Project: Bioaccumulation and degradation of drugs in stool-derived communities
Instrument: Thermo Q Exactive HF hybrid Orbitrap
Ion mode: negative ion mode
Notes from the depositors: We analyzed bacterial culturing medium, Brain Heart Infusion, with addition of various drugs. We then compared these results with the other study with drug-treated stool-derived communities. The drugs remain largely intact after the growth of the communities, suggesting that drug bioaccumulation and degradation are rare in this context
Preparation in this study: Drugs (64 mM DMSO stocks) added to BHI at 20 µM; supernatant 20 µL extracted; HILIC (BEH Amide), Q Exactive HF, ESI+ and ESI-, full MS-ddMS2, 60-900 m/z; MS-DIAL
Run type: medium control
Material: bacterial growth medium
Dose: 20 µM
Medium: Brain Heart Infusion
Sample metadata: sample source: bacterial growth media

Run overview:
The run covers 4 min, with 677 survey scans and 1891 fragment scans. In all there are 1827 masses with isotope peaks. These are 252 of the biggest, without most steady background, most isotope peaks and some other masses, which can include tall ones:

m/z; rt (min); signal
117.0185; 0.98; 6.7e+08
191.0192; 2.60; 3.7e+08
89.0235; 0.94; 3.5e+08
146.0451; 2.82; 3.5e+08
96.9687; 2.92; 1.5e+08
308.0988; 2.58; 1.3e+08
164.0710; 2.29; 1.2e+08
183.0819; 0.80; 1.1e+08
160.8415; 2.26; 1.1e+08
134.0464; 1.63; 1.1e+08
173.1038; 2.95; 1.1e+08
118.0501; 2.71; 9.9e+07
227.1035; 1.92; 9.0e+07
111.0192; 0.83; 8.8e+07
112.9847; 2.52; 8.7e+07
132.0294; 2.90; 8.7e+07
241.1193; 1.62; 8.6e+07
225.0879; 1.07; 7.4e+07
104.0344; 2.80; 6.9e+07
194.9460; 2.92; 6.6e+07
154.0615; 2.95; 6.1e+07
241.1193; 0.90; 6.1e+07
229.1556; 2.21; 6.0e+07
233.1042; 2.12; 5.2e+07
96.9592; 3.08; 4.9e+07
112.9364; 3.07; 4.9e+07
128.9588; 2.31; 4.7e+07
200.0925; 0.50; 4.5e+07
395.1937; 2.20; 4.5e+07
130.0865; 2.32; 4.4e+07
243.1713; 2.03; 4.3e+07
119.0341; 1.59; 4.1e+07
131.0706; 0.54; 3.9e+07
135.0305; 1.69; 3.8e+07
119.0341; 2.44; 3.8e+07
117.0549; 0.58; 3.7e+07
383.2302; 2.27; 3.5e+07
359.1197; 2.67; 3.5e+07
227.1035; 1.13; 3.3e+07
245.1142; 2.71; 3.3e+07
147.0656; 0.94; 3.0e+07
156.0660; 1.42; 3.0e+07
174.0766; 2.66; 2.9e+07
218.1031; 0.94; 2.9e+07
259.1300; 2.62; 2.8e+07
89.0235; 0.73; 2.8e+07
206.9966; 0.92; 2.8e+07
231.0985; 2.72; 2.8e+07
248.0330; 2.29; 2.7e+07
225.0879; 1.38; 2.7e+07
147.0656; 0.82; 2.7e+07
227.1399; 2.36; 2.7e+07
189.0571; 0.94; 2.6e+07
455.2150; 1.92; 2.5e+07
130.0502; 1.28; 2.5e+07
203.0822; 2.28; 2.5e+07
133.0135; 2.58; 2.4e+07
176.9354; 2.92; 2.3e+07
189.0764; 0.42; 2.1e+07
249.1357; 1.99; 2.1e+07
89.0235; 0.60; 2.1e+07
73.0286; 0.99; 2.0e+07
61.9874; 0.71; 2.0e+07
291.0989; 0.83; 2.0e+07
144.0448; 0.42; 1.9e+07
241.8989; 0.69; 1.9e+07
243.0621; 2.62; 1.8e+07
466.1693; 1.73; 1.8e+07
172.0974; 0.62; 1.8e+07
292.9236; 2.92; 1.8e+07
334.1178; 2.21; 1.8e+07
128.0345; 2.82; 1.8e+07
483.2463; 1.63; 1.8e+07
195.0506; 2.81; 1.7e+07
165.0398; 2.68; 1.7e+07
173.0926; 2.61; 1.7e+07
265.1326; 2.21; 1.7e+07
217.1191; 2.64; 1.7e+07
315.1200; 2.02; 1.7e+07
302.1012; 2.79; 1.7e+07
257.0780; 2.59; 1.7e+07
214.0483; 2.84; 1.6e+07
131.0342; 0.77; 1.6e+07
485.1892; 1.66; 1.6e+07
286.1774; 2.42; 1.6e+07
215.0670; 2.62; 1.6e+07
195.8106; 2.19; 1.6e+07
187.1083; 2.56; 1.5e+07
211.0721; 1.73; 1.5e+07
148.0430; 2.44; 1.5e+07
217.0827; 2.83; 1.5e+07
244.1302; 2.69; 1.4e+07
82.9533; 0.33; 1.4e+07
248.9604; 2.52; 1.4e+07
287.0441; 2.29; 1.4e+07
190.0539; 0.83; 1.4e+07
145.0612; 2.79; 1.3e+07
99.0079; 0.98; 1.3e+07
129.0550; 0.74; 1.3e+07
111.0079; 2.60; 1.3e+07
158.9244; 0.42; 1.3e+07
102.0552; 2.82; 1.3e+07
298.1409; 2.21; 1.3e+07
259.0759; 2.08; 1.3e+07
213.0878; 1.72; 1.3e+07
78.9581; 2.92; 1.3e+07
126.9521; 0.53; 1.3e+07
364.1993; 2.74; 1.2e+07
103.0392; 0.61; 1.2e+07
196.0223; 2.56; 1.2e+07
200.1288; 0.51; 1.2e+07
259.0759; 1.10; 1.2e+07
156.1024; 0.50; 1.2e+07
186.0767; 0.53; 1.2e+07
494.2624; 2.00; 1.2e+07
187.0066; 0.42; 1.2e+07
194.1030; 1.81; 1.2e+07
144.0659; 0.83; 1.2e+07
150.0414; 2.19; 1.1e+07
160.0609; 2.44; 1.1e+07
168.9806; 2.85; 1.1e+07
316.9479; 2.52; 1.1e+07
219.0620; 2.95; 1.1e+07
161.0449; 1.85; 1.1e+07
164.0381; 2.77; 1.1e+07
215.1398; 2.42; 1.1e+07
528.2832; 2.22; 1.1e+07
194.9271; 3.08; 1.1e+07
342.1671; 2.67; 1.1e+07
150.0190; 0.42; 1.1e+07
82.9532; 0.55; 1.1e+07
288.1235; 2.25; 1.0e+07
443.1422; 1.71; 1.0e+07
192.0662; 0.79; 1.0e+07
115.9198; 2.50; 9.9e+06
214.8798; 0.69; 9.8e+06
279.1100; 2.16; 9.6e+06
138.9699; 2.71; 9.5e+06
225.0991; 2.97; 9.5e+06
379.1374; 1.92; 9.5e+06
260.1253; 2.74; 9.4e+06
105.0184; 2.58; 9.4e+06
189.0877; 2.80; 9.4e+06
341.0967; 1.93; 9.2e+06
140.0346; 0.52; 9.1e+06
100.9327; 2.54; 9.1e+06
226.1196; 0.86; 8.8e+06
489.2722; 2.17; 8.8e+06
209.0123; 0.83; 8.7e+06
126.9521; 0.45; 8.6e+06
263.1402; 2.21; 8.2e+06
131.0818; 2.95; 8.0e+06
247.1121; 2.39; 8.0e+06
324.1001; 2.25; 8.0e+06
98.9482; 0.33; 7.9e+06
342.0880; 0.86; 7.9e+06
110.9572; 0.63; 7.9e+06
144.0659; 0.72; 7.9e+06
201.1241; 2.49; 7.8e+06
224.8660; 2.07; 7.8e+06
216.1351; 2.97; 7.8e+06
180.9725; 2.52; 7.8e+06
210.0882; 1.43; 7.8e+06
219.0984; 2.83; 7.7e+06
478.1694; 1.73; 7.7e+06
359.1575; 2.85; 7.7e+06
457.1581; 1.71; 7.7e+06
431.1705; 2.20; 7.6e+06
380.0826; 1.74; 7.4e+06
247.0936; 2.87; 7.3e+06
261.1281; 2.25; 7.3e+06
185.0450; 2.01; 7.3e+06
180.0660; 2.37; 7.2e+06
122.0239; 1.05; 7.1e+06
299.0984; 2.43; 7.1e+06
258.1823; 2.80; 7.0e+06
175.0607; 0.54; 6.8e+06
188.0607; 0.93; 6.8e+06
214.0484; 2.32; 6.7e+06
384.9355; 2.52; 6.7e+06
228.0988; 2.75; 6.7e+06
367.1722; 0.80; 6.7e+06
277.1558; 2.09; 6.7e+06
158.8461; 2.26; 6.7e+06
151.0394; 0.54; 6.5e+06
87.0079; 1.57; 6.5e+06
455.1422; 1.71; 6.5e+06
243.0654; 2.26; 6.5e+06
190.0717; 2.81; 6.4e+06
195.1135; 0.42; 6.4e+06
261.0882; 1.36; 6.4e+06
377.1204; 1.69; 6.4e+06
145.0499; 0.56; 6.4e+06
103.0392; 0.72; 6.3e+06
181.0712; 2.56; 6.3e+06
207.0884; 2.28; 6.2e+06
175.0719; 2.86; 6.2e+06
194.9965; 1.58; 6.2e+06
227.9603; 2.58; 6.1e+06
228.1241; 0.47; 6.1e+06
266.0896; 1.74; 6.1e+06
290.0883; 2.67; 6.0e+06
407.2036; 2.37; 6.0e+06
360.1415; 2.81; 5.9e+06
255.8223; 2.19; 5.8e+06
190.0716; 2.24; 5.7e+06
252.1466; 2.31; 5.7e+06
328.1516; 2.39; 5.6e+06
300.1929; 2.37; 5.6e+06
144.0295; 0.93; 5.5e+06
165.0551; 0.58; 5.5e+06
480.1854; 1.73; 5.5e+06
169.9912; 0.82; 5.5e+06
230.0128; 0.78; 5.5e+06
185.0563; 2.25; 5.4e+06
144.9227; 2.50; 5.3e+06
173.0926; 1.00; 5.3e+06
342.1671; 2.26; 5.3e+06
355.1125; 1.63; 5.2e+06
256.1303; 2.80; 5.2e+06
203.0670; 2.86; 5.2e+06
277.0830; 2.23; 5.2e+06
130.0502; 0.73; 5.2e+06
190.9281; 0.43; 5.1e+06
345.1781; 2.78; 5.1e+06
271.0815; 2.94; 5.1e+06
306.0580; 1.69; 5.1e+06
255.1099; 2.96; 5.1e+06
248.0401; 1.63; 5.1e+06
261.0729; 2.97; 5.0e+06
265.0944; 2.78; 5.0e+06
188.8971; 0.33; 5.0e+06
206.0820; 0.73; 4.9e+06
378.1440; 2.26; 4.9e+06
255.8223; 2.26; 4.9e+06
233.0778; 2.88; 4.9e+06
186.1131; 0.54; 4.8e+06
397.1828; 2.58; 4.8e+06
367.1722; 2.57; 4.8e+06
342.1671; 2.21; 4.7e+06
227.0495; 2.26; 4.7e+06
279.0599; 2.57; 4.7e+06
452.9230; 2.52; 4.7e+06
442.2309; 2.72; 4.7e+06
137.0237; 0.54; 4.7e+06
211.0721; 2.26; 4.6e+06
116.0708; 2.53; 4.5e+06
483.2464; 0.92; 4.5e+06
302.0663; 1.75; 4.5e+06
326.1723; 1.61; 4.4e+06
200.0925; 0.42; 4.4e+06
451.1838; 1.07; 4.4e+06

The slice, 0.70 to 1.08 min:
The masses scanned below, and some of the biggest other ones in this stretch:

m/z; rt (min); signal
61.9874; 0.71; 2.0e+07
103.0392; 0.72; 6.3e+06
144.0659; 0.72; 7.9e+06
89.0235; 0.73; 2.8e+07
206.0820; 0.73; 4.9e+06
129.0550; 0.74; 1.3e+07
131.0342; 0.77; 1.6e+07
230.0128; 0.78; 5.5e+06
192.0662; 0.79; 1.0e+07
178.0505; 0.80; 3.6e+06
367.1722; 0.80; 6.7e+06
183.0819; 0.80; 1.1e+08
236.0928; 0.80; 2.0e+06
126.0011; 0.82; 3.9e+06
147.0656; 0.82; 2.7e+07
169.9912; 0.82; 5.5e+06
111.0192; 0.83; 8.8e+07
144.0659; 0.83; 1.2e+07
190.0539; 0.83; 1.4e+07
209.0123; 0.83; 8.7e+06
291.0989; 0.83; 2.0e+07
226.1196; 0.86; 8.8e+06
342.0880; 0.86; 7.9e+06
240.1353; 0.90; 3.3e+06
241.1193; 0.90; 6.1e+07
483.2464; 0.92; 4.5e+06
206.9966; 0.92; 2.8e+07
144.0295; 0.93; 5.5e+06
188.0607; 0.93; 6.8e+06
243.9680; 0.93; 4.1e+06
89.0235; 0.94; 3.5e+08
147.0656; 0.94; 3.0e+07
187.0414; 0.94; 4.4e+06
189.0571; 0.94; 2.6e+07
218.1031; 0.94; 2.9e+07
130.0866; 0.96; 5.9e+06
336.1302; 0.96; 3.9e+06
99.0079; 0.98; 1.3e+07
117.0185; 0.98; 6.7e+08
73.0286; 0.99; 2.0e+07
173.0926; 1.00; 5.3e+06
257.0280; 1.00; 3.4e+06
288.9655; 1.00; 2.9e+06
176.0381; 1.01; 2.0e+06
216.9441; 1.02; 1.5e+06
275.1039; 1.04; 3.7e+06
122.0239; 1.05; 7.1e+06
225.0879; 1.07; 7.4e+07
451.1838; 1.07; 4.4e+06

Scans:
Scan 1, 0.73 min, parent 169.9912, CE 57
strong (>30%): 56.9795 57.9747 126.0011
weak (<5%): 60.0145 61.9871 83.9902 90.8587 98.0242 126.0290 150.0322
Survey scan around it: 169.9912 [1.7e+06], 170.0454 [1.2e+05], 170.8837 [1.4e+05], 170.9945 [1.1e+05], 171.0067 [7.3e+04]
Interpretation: C6H4NO3S-; most likely C6H5NO3S as [M-H]-. No structure assigned.
Annotated peaks: 56.9795 C2HS- (loss of C4H3NO3); 57.9747 CNS- (loss of C5H4O3); 126.0011 C5H4NOS- (loss of CO2)
Possible structures for C6H5NO3S [M-H]- (probability): 2-acetyl-1,3-thiazole-4-carboxylic acid, CC(=O)c1nc(C(=O)O)cs1 23%; 5-acetyl-1,3-thiazole-2-carboxylic acid, CC(=O)c1cnc(C(=O)O)s1 4%; 2-acetyl-1,3-thiazole-5-carboxylic acid, CC(=O)c1ncc(C(=O)O)s1 3%; other 70%

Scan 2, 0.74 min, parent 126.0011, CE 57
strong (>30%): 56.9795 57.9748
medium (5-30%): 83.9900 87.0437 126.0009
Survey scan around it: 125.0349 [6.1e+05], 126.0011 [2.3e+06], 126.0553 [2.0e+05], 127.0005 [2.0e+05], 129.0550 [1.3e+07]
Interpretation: Appears at about the same time as scan 1, whose fragments include this mass, so it may be a piece broken off in the ion source. Going by this scan only: C5H4NOS-; most likely C5H5NOS as [M-H]-. No structure assigned.
Annotated peaks: 56.9795 C2HS- (loss of C3H3NO); 57.9748 CNS- (loss of C4H4O); 83.9900 C3H2NS- (loss of C2H2O); 126.0009 precursor
Possible structures for C5H5NOS [M-H]- (probability): 2-sulfanyl-1H-pyridin-4-one, O=c1cc[nH]c(S)c1 11%; 2-Acetylthiazole, CC(=O)c1nccs1 4%; other 85%

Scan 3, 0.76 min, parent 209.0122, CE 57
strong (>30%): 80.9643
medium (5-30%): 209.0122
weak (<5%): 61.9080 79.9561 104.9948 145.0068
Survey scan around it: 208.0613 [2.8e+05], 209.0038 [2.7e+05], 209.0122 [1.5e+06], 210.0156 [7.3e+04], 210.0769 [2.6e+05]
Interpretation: C6H9O6S-; most likely C6H10O6S as [M-H]-. No structure assigned.
Annotated peaks: 80.9643 HO3S- (loss of C6H8O3); 209.0122 precursor

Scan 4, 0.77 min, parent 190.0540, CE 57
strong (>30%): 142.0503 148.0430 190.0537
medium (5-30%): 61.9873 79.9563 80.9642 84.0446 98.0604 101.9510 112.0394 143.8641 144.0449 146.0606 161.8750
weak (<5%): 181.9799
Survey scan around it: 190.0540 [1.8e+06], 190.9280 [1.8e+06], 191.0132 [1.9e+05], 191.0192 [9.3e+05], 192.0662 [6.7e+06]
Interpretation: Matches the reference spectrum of N-acetyl-dl-methionine. Formula C7H13NO3S, ion [M-H]-, structure CSCCC(N=C(C)O)C(=O)O.
Annotated peaks: 84.0446 C4H6NO- (loss of C3H6O2S); 98.0604 C5H8NO- (loss of C2H4O2S); 112.0394 C5H6NO2- (loss of C2H6OS); 142.0503 C6H8NO3- (loss of CH4S); 148.0430 C5H10NO2S- (loss of C2H2O); 190.0537 precursor

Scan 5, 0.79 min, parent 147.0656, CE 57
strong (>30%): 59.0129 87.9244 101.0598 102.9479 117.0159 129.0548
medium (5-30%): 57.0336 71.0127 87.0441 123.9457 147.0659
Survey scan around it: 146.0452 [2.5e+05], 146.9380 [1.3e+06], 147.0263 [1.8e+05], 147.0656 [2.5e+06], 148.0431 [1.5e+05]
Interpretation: The ion is C6H11O4-.
Annotated peaks: 57.0336 C3H5O- (loss of C3H6O3); 59.0129 C2H3O2- (loss of C4H8O2); 71.0127 C3H3O2- (loss of C3H8O2); 87.0441 C4H7O2- (loss of C2H4O2); 101.0598 C5H9O2- (loss of CH2O2); 129.0548 C6H9O3- (loss of H2O); 147.0659 precursor

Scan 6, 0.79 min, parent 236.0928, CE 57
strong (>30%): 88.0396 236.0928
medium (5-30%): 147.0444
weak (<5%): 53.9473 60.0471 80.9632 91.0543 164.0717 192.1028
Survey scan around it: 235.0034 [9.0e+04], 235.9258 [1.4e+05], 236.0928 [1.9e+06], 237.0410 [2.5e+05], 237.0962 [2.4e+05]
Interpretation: Level 2: N-lactoyl-phenylalanine | C12H15NO4 | [M-H]- | CC(O)C(=O)NC(Cc1ccccc1)C(=O)O. Class: Carboxylic acids and derivatives.
Annotated peaks: 88.0396 C3H6NO2- (loss of C9H8O2); 91.0543 C7H7- (*Cc1ccccc1); 147.0444 C9H7O2- (*C(Cc1ccccc1)C(=O)O); 164.0717 C9H10NO2- (*NC(Cc1ccccc1)C(=O)O); 192.1028 C11H14NO2- (loss of CO2); 236.0928 precursor

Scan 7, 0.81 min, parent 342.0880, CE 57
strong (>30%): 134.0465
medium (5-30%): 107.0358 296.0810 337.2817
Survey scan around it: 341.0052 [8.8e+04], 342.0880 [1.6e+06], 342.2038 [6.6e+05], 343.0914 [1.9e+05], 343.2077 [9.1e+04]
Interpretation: The ion is C12H16N5O5S-.
Annotated peaks: 107.0358 C4H3N4-; 134.0465 C5H4N5-; 296.0810 C11H14N5O3S- (loss of CH2O2)

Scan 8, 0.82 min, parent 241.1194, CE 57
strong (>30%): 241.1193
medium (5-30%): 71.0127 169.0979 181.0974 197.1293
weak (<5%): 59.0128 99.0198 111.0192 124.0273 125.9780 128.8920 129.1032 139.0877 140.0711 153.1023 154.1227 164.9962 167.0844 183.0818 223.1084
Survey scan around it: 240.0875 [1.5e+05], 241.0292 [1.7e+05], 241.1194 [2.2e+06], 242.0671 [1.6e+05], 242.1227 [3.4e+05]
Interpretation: The ion is C11H17N2O4-.
Annotated peaks: 59.0128 C2H3O2- (loss of C9H14N2O2); 71.0127 C3H3O2- (loss of C8H14N2O2); 99.0198 C3H3N2O2- (loss of C8H14O2); 111.0192 C4H3N2O2- (loss of C7H14O2); 129.1032 C6H13N2O- (loss of C5H4O3); 139.0877 C7H11N2O- (loss of C4H6O3); 140.0711 C7H10NO2- (loss of C4H7NO2); 153.1023 C8H13N2O- (loss of C3H4O3); 154.1227 C9H16NO- (loss of C2HNO3); 169.0979 C8H13N2O2- (loss of C3H4O2); 181.0974 C9H13N2O2- (loss of C2H4O2); 197.1293 C10H17N2O2- (loss of CO2); 223.1084 C11H15N2O3- (loss of H2O); 241.1193 precursor

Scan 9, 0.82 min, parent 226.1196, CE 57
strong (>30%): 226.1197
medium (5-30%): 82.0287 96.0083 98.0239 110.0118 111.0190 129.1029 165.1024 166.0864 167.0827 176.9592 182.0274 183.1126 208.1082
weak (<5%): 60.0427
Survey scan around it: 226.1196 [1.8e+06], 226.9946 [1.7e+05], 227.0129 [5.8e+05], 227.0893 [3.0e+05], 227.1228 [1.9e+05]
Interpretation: C10H16N3O3-; most likely C10H17N3O3 as [M-H]-. No structure assigned. Likely class: Carboxylic acids and derivatives.
Annotated peaks: 82.0287 C4H4NO- (loss of C6H12N2O2); 96.0083 C4H2NO2- (loss of C6H14N2O); 98.0239 C4H4NO2- (loss of C6H12N2O); 111.0190 C4H3N2O2- (loss of C6H13NO); 129.1029 C6H13N2O- (loss of C4H3NO2); 165.1024 C9H13N2O- (loss of CH3NO2); 166.0864 C9H12NO2- (loss of CH4N2O); 167.0827 C8H11N2O2- (loss of C2H5NO); 183.1126 C9H15N2O2- (loss of HNCO); 208.1082 C10H14N3O2- (loss of H2O); 226.1197 precursor
Possible structures for C10H17N3O3 [M-H]- (probability): CC(C)CC1NC(=O)C(CC(N)=O)NC1=O 44%; Cordycedipeptide A, CCC(C)C1NC(=O)C(CC(N)=O)NC1=O 21%; other 35%

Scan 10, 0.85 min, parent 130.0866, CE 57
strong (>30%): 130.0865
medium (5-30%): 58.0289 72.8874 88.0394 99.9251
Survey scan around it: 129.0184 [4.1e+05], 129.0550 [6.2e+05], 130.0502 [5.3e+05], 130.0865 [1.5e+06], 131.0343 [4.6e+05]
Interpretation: The ion is C6H12NO2-.
Annotated peaks: 58.0289 C2H4NO- (loss of C4H8O); 88.0394 C3H6NO2- (loss of C3H6); 130.0865 precursor

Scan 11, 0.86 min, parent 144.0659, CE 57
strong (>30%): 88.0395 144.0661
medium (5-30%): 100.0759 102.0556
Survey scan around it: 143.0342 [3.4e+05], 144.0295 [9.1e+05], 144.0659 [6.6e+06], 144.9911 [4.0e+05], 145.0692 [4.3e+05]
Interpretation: C6H10NO3-; most likely C6H11NO3 as [M-H]-. No structure assigned. Likely class: Carboxylic acids and derivatives.
Annotated peaks: 88.0395 C3H6NO2- (loss of C3H4O); 100.0759 C5H10NO- (loss of CO2); 102.0556 C4H8NO2- (loss of C2H2O); 144.0661 precursor
Possible structures for C6H11NO3 [M-H]- (probability): N-Propionylalanine, CCC(=O)NC(C)C(=O)O 43%; 4-acetamidobutanoate, CC(=O)NCCCC(=O)O 3%; other 54%

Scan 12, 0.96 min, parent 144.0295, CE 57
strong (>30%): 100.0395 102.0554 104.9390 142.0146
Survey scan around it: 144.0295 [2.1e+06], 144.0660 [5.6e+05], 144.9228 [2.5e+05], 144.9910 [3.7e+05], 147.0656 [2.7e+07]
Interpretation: Tentative composition C5H6NO4-.

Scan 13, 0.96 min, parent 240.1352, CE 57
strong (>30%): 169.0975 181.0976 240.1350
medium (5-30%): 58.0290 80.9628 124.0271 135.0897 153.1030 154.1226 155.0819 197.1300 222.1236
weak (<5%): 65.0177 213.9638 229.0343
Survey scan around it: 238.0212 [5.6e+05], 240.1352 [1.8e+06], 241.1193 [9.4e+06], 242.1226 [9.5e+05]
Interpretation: Tentatively CC(C)CC1NC(=O)C(CCC(N)=O)NC1=O or a related isomer (C11H19N3O3, [M-H]-).
Annotated peaks: 58.0290 C2H4NO- (loss of C9H14N2O2); 153.1030 C8H13N2O- (loss of C3H5NO2); 154.1226 C9H16NO- (loss of C2H2N2O2); 155.0819 C7H11N2O2- (loss of C4H7NO); 169.0975 C8H13N2O2- (loss of C3H5NO); 181.0976 C9H13N2O2- (loss of C2H5NO); 222.1236 C11H16N3O2- (loss of H2O); 240.1350 precursor

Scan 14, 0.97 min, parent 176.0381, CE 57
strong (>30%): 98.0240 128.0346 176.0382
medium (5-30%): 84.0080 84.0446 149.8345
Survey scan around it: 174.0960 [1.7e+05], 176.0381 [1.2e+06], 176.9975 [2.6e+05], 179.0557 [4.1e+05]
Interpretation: [M-H]- of C6H11NO3S, probably N-formyl-l-methionine, CSCCC(NC=O)C(=O)O. Likely class: Carboxylic acids and derivatives.
Annotated peaks: 84.0080 C3H2NO2- (loss of C3H8OS); 84.0446 C4H6NO- (loss of C2H4O2S); 98.0240 C4H4NO2- (loss of C2H6OS); 128.0346 C5H6NO3- (loss of CH4S); 176.0382 precursor
Possible structures for C6H11NO3S [M-H]- (probability): N-formyl-l-methionine, CSCCC(NC=O)C(=O)O 74%; other 26%

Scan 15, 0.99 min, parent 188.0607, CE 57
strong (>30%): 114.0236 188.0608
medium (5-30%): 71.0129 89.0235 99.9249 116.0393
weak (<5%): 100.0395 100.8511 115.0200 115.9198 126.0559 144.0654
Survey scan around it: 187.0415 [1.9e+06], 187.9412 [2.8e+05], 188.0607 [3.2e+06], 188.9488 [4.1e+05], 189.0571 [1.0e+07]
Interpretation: No confident match or formula.

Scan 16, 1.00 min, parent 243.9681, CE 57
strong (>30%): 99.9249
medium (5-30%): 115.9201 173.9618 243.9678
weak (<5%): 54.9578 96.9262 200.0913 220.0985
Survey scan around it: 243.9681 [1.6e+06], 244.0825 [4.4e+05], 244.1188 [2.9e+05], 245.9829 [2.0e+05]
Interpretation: Likely inorganic or metal-containing ion.

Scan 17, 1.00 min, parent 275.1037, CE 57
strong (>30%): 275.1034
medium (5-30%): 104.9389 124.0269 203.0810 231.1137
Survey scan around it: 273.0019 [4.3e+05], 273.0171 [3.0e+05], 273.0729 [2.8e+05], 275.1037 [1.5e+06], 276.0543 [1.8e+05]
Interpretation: Tentative composition C14H15N2O4-.
Annotated peaks: 203.0810 C11H11N2O2- (loss of C3H4O2); 231.1137 C13H15N2O2- (loss of CO2); 275.1034 precursor
Possible structures for C14H16N2O4 [M-H]- (probability): O=C(O)CCC1NC(=O)N(CCc2ccccc2)C1=O 8%; CC(c1ccccc1)N1C(=O)NC(CCC(=O)O)C1=O 4%; other 88%

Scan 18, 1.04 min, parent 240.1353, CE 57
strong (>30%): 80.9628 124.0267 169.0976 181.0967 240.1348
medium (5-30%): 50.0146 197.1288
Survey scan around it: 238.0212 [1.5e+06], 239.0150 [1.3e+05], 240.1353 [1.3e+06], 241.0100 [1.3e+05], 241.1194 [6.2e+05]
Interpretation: Tentatively CC(C)CC1NC(=O)C(CCC(N)=O)NC1=O or a related isomer (C11H19N3O3, [M-H]-). Likely class: Carboxylic acids and derivatives.
Annotated peaks: 169.0976 C8H13N2O2- (loss of C3H5NO); 181.0967 C9H13N2O2- (loss of C2H5NO); 197.1288 C10H17N2O2- (loss of HNCO); 240.1348 precursor

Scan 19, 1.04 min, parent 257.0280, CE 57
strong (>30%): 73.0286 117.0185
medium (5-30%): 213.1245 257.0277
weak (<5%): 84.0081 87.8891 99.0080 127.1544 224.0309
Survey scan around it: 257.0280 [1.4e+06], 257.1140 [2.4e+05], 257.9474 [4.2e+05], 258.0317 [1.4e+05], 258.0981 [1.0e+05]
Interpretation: Tentative composition C10H9O8-. A better scan would help confirm this.
Annotated peaks: 73.0286 C3H5O2- (loss of C7H4O6); 117.0185 C4H5O4- (loss of C6H4O4); 257.0277 precursor

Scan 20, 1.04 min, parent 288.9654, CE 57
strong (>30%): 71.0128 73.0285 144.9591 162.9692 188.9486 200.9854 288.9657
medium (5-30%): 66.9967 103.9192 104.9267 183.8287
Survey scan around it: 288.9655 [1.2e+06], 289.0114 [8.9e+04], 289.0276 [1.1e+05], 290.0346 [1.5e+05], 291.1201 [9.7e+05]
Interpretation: Likely inorganic or metal-containing ion.

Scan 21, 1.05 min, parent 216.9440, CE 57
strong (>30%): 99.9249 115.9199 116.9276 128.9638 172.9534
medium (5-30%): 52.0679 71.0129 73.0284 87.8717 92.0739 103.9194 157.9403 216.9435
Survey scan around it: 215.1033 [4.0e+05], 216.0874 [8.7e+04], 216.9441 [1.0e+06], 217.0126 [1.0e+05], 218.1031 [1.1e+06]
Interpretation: Likely inorganic or metal-containing ion.

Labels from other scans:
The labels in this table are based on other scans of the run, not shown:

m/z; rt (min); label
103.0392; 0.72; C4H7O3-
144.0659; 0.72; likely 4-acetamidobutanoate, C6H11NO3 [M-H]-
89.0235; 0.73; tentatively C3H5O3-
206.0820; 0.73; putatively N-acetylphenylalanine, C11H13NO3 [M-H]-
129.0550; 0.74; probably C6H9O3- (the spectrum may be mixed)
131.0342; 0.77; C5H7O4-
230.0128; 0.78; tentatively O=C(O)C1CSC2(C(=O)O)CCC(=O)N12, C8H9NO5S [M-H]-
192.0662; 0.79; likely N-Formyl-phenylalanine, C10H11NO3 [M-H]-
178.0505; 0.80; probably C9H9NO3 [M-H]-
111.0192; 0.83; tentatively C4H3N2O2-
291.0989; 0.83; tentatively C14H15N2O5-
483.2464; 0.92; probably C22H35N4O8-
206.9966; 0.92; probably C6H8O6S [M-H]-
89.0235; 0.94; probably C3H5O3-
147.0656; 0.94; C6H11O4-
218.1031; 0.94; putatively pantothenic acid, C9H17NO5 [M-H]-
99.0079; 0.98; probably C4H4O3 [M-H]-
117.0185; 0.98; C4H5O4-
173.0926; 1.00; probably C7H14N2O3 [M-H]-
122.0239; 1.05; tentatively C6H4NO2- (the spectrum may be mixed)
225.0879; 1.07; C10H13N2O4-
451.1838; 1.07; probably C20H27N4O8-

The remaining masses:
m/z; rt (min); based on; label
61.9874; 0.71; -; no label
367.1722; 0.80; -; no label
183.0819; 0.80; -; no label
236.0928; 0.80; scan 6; putatively N-lactoyl-phenylalanine, C12H15NO4 [M-H]-
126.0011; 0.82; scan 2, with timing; C5H4NOS-, probably an in-source fragment of the molecule that gives 169.9912 (C6H5NO3S)
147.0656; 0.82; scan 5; C6H11O4-
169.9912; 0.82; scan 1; probably C6H5NO3S [M-H]-
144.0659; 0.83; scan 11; probably C6H11NO3 [M-H]-
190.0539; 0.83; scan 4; putatively N-acetyl-dl-methionine, C7H13NO3S [M-H]-
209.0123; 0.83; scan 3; probably C6H10O6S [M-H]-
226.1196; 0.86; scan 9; probably C10H17N3O3 [M-H]-
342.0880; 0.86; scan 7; C12H16N5O5S-
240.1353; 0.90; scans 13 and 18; tentatively CC(C)CC1NC(=O)C(CCC(N)=O)NC1=O or an isomer, C11H19N3O3 [M-H]-
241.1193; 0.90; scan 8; C11H17N2O4-
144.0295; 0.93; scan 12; tentatively C5H6NO4-
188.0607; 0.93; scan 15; no label
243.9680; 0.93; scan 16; probably an inorganic or metal-containing ion
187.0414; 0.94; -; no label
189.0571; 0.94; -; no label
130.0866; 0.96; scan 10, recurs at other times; C6H12NO2- (perhaps background, or a peak's tail)
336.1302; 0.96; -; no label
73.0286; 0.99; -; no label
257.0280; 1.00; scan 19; tentatively C10H9O8-
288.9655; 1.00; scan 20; probably an inorganic or metal-containing ion
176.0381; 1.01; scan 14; likely N-formyl-l-methionine, C6H11NO3S [M-H]-
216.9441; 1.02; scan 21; probably an inorganic or metal-containing ion
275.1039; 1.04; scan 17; tentatively C14H15N2O4-

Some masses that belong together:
- At 0.82 min, 2 masses probably come from one molecule, C6H5NO3S: 169.9912 [M-H]- and 126.0011 fragment.